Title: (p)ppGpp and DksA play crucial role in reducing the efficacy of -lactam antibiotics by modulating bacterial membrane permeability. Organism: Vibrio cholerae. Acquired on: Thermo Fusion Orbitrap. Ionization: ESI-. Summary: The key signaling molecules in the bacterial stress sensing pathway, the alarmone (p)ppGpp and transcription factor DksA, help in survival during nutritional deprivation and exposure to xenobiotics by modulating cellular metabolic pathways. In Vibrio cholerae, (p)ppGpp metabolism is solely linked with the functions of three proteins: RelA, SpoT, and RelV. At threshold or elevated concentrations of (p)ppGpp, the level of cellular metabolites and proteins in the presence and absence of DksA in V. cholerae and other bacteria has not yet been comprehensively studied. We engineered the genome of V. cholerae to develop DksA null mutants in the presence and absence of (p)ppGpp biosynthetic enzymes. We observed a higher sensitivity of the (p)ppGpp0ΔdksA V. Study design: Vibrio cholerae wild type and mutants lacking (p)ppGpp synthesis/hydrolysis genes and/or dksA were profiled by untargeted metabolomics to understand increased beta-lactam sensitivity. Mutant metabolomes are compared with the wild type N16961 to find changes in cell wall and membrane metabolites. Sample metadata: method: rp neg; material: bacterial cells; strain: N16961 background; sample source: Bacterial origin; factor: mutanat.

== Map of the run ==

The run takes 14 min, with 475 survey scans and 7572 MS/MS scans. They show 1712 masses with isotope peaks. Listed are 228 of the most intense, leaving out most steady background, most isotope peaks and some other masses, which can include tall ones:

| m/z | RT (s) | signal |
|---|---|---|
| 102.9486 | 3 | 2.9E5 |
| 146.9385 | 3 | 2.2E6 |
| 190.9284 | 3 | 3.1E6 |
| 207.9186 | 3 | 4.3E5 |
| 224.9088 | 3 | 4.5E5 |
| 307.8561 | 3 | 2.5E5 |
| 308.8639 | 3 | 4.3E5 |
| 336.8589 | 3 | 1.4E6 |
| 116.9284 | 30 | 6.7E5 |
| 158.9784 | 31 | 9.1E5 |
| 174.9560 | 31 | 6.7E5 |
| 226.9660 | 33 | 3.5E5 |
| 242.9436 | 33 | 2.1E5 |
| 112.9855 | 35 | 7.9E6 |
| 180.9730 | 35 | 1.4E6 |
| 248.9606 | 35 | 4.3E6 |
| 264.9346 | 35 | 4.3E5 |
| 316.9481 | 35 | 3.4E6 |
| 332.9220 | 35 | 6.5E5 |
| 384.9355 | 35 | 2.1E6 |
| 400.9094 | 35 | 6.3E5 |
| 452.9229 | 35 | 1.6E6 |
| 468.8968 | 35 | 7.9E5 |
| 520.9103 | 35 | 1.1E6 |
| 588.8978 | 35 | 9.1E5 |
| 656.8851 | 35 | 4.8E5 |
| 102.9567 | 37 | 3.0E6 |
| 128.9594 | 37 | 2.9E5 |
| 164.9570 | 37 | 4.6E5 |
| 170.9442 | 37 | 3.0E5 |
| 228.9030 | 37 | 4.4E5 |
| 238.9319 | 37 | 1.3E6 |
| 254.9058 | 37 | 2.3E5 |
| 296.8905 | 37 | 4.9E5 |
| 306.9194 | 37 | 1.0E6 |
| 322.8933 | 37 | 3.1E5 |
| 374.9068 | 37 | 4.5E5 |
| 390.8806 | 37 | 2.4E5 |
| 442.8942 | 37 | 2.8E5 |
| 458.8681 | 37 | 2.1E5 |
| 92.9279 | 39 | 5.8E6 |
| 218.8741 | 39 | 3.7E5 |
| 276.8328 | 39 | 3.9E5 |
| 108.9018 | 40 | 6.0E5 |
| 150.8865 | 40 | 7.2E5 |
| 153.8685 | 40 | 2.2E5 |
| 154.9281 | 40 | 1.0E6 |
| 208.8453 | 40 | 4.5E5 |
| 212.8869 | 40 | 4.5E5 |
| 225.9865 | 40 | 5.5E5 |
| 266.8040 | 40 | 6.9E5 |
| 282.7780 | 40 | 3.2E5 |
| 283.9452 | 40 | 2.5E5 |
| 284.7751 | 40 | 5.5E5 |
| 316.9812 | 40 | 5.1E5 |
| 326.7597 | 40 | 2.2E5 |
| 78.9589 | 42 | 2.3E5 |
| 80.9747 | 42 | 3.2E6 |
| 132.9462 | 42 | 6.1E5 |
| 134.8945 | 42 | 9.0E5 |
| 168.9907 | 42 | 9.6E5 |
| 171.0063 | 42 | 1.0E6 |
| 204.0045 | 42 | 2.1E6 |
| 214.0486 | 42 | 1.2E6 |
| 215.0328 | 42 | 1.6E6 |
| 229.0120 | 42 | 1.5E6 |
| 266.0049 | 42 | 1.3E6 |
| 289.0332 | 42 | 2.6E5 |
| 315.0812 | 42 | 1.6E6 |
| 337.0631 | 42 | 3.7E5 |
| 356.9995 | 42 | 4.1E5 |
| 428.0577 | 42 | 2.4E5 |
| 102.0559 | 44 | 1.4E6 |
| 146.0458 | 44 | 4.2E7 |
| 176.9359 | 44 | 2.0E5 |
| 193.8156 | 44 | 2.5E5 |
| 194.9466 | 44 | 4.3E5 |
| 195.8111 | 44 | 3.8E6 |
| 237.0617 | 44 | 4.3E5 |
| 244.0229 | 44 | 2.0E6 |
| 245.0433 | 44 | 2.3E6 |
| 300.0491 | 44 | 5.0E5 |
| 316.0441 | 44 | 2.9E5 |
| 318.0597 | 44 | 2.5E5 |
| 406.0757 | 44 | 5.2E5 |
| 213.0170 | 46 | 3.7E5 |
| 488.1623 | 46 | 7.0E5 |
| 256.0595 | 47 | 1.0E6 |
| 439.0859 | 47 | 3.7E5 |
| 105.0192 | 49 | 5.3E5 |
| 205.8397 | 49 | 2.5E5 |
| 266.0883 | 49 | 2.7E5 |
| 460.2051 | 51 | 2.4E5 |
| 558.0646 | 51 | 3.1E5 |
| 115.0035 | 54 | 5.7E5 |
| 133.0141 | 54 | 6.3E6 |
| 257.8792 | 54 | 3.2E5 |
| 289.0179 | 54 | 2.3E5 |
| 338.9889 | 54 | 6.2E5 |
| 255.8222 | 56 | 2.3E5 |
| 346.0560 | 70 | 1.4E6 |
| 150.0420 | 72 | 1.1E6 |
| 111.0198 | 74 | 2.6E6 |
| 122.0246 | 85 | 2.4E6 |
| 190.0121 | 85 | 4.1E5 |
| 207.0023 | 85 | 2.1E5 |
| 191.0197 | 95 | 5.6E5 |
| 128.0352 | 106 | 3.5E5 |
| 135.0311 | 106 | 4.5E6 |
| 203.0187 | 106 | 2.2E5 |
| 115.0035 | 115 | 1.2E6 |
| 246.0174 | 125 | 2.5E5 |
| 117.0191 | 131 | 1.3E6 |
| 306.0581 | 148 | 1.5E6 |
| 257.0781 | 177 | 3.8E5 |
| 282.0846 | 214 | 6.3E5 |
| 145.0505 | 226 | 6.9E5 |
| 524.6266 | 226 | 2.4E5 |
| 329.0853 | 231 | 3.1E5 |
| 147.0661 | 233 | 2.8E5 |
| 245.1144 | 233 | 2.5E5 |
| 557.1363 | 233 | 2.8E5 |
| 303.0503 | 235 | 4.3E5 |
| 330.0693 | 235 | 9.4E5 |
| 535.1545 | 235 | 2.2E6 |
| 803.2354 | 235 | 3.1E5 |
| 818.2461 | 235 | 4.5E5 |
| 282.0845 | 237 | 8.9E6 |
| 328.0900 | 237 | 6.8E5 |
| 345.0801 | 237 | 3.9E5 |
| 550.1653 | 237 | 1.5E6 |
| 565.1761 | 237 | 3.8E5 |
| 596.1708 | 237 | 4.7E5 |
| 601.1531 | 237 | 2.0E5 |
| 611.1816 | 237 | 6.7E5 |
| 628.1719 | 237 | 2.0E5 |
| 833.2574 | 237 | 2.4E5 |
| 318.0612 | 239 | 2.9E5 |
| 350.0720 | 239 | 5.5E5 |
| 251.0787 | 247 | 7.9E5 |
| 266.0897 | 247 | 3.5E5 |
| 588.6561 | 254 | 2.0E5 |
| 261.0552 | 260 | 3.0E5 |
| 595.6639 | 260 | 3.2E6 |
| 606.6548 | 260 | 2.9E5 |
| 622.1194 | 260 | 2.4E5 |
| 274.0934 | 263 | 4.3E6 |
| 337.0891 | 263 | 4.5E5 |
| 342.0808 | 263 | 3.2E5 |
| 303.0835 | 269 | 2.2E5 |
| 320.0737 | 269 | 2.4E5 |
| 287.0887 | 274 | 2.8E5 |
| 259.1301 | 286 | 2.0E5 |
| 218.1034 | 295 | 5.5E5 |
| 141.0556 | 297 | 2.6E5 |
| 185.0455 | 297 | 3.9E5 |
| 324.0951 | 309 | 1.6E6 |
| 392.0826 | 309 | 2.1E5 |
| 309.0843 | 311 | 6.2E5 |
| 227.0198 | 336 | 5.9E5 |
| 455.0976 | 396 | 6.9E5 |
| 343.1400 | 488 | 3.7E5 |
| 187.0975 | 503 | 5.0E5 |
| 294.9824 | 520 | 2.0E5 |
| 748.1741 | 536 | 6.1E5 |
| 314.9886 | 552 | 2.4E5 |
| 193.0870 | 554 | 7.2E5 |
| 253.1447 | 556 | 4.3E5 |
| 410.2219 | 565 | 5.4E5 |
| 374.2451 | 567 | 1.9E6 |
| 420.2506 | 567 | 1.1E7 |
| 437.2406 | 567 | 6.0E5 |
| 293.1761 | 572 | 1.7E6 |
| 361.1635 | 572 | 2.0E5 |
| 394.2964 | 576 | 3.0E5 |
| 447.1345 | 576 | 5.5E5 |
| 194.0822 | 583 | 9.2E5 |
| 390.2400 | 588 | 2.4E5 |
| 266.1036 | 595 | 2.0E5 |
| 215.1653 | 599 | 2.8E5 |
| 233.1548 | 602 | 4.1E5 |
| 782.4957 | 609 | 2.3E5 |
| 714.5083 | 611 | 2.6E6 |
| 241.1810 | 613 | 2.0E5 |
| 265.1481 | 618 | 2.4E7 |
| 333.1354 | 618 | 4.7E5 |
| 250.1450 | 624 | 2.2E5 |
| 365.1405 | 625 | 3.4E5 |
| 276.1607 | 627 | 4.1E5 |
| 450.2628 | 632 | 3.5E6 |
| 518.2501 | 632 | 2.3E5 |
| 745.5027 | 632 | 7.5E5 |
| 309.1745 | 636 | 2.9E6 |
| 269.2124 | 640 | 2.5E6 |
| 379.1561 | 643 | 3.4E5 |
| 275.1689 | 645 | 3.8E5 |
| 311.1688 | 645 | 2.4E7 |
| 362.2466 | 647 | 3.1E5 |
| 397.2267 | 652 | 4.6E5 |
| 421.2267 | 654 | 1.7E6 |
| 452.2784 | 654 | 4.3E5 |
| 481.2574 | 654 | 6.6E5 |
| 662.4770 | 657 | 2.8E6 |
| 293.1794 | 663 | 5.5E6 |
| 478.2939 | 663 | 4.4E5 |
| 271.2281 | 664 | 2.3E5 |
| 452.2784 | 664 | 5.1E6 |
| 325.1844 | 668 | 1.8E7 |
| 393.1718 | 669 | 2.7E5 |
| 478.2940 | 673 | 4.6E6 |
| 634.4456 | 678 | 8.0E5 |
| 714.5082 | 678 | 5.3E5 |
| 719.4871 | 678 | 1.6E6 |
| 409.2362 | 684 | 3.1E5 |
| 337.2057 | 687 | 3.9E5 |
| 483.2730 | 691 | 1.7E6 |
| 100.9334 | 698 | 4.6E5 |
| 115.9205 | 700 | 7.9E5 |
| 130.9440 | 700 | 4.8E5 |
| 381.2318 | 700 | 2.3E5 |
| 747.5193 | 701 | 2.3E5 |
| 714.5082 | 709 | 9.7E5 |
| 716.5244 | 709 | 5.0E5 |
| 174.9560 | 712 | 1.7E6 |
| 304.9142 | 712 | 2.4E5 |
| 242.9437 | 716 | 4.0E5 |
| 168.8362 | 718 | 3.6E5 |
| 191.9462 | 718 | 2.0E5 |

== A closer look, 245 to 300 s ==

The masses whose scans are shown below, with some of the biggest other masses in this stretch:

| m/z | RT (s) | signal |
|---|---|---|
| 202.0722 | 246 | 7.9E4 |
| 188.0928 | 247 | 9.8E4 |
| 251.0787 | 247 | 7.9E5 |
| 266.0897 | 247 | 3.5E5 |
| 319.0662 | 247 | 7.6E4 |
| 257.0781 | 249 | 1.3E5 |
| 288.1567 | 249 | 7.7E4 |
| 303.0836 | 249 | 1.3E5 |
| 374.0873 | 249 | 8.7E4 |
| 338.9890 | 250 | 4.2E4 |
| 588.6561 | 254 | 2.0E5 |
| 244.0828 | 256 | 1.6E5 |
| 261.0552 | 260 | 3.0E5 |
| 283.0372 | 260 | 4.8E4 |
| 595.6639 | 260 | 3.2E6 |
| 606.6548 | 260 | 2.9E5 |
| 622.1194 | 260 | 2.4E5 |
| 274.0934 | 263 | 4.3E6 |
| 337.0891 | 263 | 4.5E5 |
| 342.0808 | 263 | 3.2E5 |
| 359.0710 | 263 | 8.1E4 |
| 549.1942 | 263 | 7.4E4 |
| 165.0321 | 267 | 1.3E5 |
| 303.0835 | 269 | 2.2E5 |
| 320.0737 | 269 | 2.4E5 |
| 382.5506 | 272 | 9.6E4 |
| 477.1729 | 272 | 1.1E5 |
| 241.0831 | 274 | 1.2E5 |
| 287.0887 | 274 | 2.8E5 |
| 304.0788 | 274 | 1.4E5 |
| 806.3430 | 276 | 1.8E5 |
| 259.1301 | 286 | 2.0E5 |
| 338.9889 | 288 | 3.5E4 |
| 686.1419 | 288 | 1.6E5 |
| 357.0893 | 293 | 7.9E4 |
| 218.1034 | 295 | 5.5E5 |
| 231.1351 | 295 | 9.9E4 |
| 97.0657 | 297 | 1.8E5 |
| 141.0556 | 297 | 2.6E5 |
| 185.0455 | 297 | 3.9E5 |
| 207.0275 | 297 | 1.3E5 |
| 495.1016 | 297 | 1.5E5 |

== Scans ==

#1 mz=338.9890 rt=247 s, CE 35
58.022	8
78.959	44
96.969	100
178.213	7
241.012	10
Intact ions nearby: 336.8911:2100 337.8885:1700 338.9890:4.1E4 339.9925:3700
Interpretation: C6H13O12P2-; most likely C6H14O12P2 as [M-H]-. No structure assigned. Estimated probability 0.98. Class: Organooxygen compounds.
Peaks:
241.012 = C6H10O8P- (H3PO4 lost)
96.969 = H2O4P-
78.959 = O3P-

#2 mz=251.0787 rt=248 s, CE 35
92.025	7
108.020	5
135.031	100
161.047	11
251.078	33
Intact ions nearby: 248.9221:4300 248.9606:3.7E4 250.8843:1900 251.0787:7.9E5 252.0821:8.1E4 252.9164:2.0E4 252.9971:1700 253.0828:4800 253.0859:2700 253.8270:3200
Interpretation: [M-H]- of Deoxyinosine (C10H12N4O4); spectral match. C1(O)CC(n2cnc3c(=O)[nH]cnc32)OC1CO. Class: Nucleosides, nucleotides, and analogues / Purine nucleosides.
Peaks:
251.078 = C10H11N4O4- precursor
161.047 = C7H5N4O- (C3H6O3 lost)
135.031 = C5H3N4O- (*n1cnc2c(=O)[nH]cnc21)
108.020 = C4H2N3O-
92.025 = C4H2N3-

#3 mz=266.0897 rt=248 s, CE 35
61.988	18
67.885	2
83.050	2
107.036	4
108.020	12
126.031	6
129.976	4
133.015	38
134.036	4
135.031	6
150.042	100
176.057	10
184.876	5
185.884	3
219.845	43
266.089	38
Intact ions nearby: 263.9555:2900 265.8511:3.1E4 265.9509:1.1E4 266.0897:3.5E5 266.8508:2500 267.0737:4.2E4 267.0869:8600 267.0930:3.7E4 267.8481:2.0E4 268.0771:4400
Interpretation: Composition C10H12N5O4-; not identified further. Estimated probability 1.00. Class: Purine nucleosides.
Peaks:
266.089 = C10H12N5O4- precursor
176.057 = C7H6N5O- (C3H6O3 lost)
150.042 = C5H4N5O-
135.031 = C5H3N4O-
134.036 = C6H4N3O-
126.031 = C4H4N3O2-
108.020 = C4H2N3O-

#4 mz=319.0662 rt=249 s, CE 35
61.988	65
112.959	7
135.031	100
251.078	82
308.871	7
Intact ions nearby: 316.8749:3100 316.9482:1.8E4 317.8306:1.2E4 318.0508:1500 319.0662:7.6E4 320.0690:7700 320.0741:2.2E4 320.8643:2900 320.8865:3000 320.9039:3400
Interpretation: Comes out with scan 2, and the two masses fit one molecule, C10H12N4O4, as [M-H]- there and [M-H+HCOONa]- here. So this ion is probably C11H12N4NaO6-.
Peaks:
251.078 = C10H11N4O4- (CHNaO2 lost)
135.031 = C5H3N4O-

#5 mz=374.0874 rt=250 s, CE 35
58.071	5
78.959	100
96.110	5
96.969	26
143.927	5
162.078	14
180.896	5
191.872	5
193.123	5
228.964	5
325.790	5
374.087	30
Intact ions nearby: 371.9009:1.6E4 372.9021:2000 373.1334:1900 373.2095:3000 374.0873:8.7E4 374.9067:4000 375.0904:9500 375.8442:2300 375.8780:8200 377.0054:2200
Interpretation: C12H17N5O7P-; most likely C12H18N5O7P as [M-H]-. No structure assigned. Estimated probability 0.97. Class: Purine nucleotides.
Possible structures for C12H18N5O7P [M-H]- (probability):
CCNc1ncnc2c1ncn2C1OC(COP(=O)(O)O)C(O)C1O (in silico), p=14%
CN(C)c1ncnc2c1ncn2C1OC(CO)C(OP(=O)(O)O)C1O, p=8%
N(6),N(6)-dimethyl-AMP, CN(C)c1ncnc2c1ncn2C1OC(COP(=O)(O)O)C(O)C1O, p=7%
none of these, p=71%
Peaks:
374.087 = C12H17N5O7P- precursor
162.078 = C7H8N5-
96.969 = H2O4P-
78.959 = O3P-

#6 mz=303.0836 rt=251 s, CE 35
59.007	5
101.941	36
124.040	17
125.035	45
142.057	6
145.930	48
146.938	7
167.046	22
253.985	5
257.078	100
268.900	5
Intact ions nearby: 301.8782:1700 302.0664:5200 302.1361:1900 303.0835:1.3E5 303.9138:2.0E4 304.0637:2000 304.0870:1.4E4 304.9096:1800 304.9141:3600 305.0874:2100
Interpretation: Composition C11H15N2O8-; not identified further. Estimated probability 1.00. Class: Pyrimidine nucleosides.
Peaks:
257.078 = C10H13N2O6- (CH2O2 lost)
167.046 = C7H7N2O3-
125.035 = C5H5N2O2-
124.040 = C6H6NO2-

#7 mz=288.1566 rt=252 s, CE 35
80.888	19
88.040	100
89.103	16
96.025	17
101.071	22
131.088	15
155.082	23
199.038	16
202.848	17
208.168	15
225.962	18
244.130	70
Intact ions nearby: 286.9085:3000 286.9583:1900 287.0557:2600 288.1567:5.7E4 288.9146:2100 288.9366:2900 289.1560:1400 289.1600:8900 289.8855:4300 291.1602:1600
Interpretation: Best ion formula, uncertain: C12H22N3O5-. This spectrum alone may not be enough to confirm it. Estimated probability 0.83.
Peaks:
244.130 = C10H18N3O4- (C2H4O lost)
155.082 = C7H11N2O2-
101.071 = C4H9N2O-
88.040 = C3H6NO2-

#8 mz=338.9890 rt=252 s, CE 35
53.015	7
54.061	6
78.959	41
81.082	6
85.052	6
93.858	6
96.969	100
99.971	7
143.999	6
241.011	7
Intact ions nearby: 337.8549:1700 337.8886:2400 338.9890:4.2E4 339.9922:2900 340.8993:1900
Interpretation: C6H13O12P2-; most likely C6H14O12P2 as [M-H]-. No structure assigned. Estimated probability 0.96. Class: Organooxygen compounds.
Peaks:
241.011 = C6H10O8P- (H3PO4 lost)
96.969 = H2O4P-
78.959 = O3P-

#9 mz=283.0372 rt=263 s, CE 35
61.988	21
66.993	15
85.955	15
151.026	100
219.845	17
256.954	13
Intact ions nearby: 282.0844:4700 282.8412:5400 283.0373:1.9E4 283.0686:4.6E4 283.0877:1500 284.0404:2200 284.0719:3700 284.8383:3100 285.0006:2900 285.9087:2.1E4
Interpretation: Composition C9H12N2NaO5S-; not identified further. Estimated probability 0.98. Class: Carboxylic acids and derivatives. Another ion of the same compound would help confirm this.

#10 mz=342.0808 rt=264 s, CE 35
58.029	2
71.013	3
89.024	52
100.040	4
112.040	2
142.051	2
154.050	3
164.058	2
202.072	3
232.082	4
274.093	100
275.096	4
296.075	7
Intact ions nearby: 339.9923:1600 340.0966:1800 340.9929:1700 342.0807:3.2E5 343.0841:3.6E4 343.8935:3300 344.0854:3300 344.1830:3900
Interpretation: Composition C12H17NNaO9-; not identified further. Another ion of the same compound would help confirm this. Estimated probability 0.98.
Peaks:
296.075 = C11H15NNaO7- (CH2O2 lost)
274.093 = C11H16NO7- (CHNaO2 lost)
89.024 = C3H5O3-

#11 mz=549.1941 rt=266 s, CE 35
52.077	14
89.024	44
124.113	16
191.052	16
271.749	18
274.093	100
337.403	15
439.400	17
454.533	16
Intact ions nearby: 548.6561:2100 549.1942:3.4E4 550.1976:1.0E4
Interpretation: Composition C22H33N2O14-; not identified further. Another ion of the same compound would help confirm this. Estimated probability 0.93.
Peaks:
274.093 = C11H16NO7-
124.113 = C8H14N-
89.024 = C3H5O3-

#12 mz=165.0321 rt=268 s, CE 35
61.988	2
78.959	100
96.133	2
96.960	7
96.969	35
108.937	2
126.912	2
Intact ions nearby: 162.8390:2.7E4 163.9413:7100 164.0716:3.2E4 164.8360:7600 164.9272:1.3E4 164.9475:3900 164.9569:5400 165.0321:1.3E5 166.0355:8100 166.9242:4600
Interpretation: C5H10O4P-; most likely C5H11O4P as [M-H]-. No structure assigned. Estimated probability 0.98. Class: Organic phosphoric acids and derivatives.
Possible structures for C5H11O4P [M-H]- (probability):
dimethylallyl phosphate, CC(C)=CCOP(=O)(O)O, p=13%
none of these, p=87%
Peaks:
96.969 = H2O4P- (C5H8 lost)
78.959 = O3P- (C5H10O lost)

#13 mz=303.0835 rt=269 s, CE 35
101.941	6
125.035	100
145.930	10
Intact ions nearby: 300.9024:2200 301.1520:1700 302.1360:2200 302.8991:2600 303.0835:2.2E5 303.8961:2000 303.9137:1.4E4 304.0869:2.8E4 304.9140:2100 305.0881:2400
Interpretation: Composition C11H15N2O8-; not identified further. Estimated probability 1.00.
Peaks:
125.035 = C5H5N2O2-

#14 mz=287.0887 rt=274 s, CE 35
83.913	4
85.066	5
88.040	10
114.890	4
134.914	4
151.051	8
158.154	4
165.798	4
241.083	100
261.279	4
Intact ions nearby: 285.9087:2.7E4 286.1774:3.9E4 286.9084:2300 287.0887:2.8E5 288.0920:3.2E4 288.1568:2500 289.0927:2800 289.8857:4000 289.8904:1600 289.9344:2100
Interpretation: Composition C11H15N2O7-; not identified further. Estimated probability 1.00.
Peaks:
241.083 = C10H13N2O5- (CH2O2 lost)
151.051 = C7H7N2O2-
88.040 = C3H6NO2-
85.066 = C5H9O-

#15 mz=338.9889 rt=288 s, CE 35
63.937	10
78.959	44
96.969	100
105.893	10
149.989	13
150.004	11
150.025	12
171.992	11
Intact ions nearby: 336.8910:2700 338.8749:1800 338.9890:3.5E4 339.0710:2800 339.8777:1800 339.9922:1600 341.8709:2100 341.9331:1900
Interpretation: C6H13O12P2-; most likely C6H14O12P2 as [M-H]-. No structure assigned. Estimated probability 0.90. Class: Organooxygen compounds.
Possible structures for C6H14O12P2 [M-H]- (probability):
Fosfructose, O=P(O)(O)OCC1OC(O)(COP(=O)(O)O)C(O)C1O, p=28%
1,6-di-O-phosphono-fructose, O=C(COP(=O)(O)O)C(O)C(O)C(O)COP(=O)(O)O, p=16%
Fructose 2,6-bisphosphate, O=P(O)(O)OCC1OC(CO)(OP(=O)(O)O)C(O)C1O, p=10%
Glucose-1,6-diphosphate, O=P(O)(O)OCC1OC(OP(=O)(O)O)C(O)C(O)C1O, p=10%
O=CC(O)(COP(=O)(O)O)C(O)C(O)COP(=O)(O)O, p=6%
none of these, p=30%
Peaks:
96.969 = H2O4P-
78.959 = O3P-

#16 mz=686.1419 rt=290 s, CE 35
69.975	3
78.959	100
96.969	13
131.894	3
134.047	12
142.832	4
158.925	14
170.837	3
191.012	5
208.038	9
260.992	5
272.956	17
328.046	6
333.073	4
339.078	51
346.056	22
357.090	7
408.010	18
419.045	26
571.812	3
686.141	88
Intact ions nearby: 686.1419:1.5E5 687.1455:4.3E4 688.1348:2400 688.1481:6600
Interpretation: [M-H]- of C21H35N7O13P2S. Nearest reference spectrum 3'-Dephosphocoenzyme A, CC(C)(COP(=O)(O)OP(=O)(O)OCC1OC(n2cnc3c(N)ncnc32)C(O)C1O)C(O)C(=O)NCCC(=O)NCCS; the fit is partial, so an isomer is as likely. Compound class: Nucleosides, nucleotides, and analogues / Purine nucleotides.
Peaks:
686.141 = C21H34N7O13P2S- precursor
96.969 = H2O4P-
78.959 = O3P-

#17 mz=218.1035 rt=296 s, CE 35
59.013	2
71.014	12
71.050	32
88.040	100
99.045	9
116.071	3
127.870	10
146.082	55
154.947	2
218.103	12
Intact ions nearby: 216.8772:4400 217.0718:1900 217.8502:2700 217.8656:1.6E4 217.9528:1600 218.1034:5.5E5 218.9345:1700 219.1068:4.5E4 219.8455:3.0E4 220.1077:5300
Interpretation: Neutral formula C9H17NO5 ([M-H]-); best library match pantothenic acid, SMILES CC(C)(CO)C(O)C(=O)NCCC(=O)O. (Organic oxygen compounds / Organooxygen compounds).
Peaks:
218.103 = C9H16NO5- precursor
146.082 = C6H12NO3- (*NC(=O)C(O)C(C)(C)CO)
116.071 = C5H10NO2-
99.045 = C5H7O2-
88.040 = C3H6NO2-
71.050 = C4H7O- (*C(C)(C)CO)
71.014 = C3H3O2-
59.013 = C2H3O2- acetate or sugar cross-ring ion

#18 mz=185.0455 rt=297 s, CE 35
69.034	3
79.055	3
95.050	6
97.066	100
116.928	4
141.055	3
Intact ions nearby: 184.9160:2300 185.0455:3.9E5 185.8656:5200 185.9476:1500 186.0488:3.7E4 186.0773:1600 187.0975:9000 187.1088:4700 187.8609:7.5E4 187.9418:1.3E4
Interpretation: C8H9O5-; most likely C8H10O5 as [M-H]-. No structure assigned. Estimated probability 0.97.
Possible structures for C8H10O5 [M-H]- (probability):
3-(2-hydroxy-4-methyl-5-oxo-2H-furan-3-yl)propanoic acid, CC1=C(CCC(=O)O)C(O)OC1=O, p=10%
none of these, p=90%
Peaks:
97.066 = C6H9O- (C2O4 lost)
95.050 = C6H7O- (C2H2O4 lost)

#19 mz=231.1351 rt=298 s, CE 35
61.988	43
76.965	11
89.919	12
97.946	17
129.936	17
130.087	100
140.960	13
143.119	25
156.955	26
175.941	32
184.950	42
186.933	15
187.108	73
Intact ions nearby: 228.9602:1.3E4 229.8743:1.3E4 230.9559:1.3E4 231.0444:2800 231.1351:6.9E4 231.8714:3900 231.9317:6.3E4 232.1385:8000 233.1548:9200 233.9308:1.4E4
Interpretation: Composition C10H19N2O4-; not identified further. Estimated probability 1.00. Class: Carboxylic acids and derivatives.
Peaks:
187.108 = C8H15N2O3- (C2H4O lost)
143.119 = C7H15N2O- (C3H4O3 lost)
130.087 = C6H12NO2-

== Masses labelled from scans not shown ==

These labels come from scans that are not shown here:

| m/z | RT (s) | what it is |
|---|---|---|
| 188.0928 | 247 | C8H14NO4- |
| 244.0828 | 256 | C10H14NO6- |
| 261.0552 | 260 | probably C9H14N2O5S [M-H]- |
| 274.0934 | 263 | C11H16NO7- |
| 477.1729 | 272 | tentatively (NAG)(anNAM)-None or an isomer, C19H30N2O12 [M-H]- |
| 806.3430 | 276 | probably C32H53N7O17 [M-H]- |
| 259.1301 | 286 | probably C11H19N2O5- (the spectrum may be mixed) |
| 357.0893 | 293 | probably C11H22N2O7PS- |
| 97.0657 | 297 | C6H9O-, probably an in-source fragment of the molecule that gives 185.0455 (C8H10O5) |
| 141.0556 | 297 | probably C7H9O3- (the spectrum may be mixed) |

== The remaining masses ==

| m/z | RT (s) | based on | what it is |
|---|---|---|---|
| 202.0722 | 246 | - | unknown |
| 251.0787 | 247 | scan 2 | putatively Deoxyinosine, C10H12N4O4 [M-H]- |
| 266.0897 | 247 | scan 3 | C10H12N5O4- |
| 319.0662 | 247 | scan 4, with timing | probably [M-H+HCOONa]- of the molecule that gives 251.0787 (putatively Deoxyinosine) |
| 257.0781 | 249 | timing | probably an in-source fragment of the molecule that gives 303.0836 (C11H15N2O8-) |
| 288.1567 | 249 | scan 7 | tentatively C12H22N3O5- |
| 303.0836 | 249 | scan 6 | C11H15N2O8- |
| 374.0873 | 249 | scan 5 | probably C12H18N5O7P [M-H]- |
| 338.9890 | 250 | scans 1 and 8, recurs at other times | probably C6H14O12P2 [M-H]- (perhaps background, or a peak's tail) |
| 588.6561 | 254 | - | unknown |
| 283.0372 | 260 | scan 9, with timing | probably [M+Na-2H]- of the molecule that gives 261.0552 (C9H14N2O5S) |
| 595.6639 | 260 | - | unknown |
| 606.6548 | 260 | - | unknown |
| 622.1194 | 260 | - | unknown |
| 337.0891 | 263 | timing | probably [M+NO3]- of the molecule that gives 274.0934 (C11H17NO7) |
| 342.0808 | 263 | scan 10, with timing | probably [M-H+HCOONa]- of the molecule that gives 274.0934 (C11H17NO7) |
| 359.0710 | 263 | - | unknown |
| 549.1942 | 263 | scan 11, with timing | probably [2M-H]- of the molecule that gives 274.0934 (C11H17NO7) |
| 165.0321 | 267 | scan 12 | probably C5H11O4P [M-H]- |
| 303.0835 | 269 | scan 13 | C11H15N2O8- |
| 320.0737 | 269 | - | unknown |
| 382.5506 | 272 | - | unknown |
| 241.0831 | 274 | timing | probably [M-H]- of the molecule that gives 287.0887 (C10H14N2O5) |
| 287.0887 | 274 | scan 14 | C11H15N2O7-, which with 241.0831 and 304.0788 fits [M+HCOO]- of C10H14N2O5 |
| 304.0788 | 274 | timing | probably [M+NO3]- of the molecule that gives 287.0887 (C10H14N2O5) |
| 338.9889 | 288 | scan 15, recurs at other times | probably C6H14O12P2 [M-H]- (perhaps background, or a peak's tail) |
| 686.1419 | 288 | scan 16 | tentatively 3'-Dephosphocoenzyme A or an isomer, C21H35N7O13P2S [M-H]- |
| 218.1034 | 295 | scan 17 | putatively pantothenic acid, C9H17NO5 [M-H]- |
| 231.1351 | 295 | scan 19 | C10H19N2O4- |
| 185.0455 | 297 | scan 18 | probably C8H10O5 [M-H]- |
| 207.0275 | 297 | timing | probably [M+Na-2H]- of the molecule that gives 185.0455 (C8H10O5) |
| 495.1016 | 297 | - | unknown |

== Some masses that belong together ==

- At 247 s, 2 masses probably come from one molecule, putatively Deoxyinosine (C10H12N4O4): 251.0787 [M-H]- and 319.0662 [M-H+HCOONa]-.
- At 260 s, 2 masses probably come from one molecule, C9H14N2O5S: 261.0552 [M-H]- and 283.0372 [M+Na-2H]-.
- At 263 s, 4 masses probably come from one molecule, C11H17NO7: 274.0934 [M-H]-, 337.0891 [M+NO3]-, 342.0808 [M-H+HCOONa]- and 549.1942 [2M-H]-.
- At 274 s, 3 masses probably come from one molecule, C10H14N2O5: 287.0887 [M+HCOO]-, 241.0831 [M-H]- and 304.0788 [M+NO3]-.
- At 297 s, 3 masses probably come from one molecule, C8H10O5: 185.0455 [M-H]-, 207.0275 [M+Na-2H]- and 97.0657 fragment.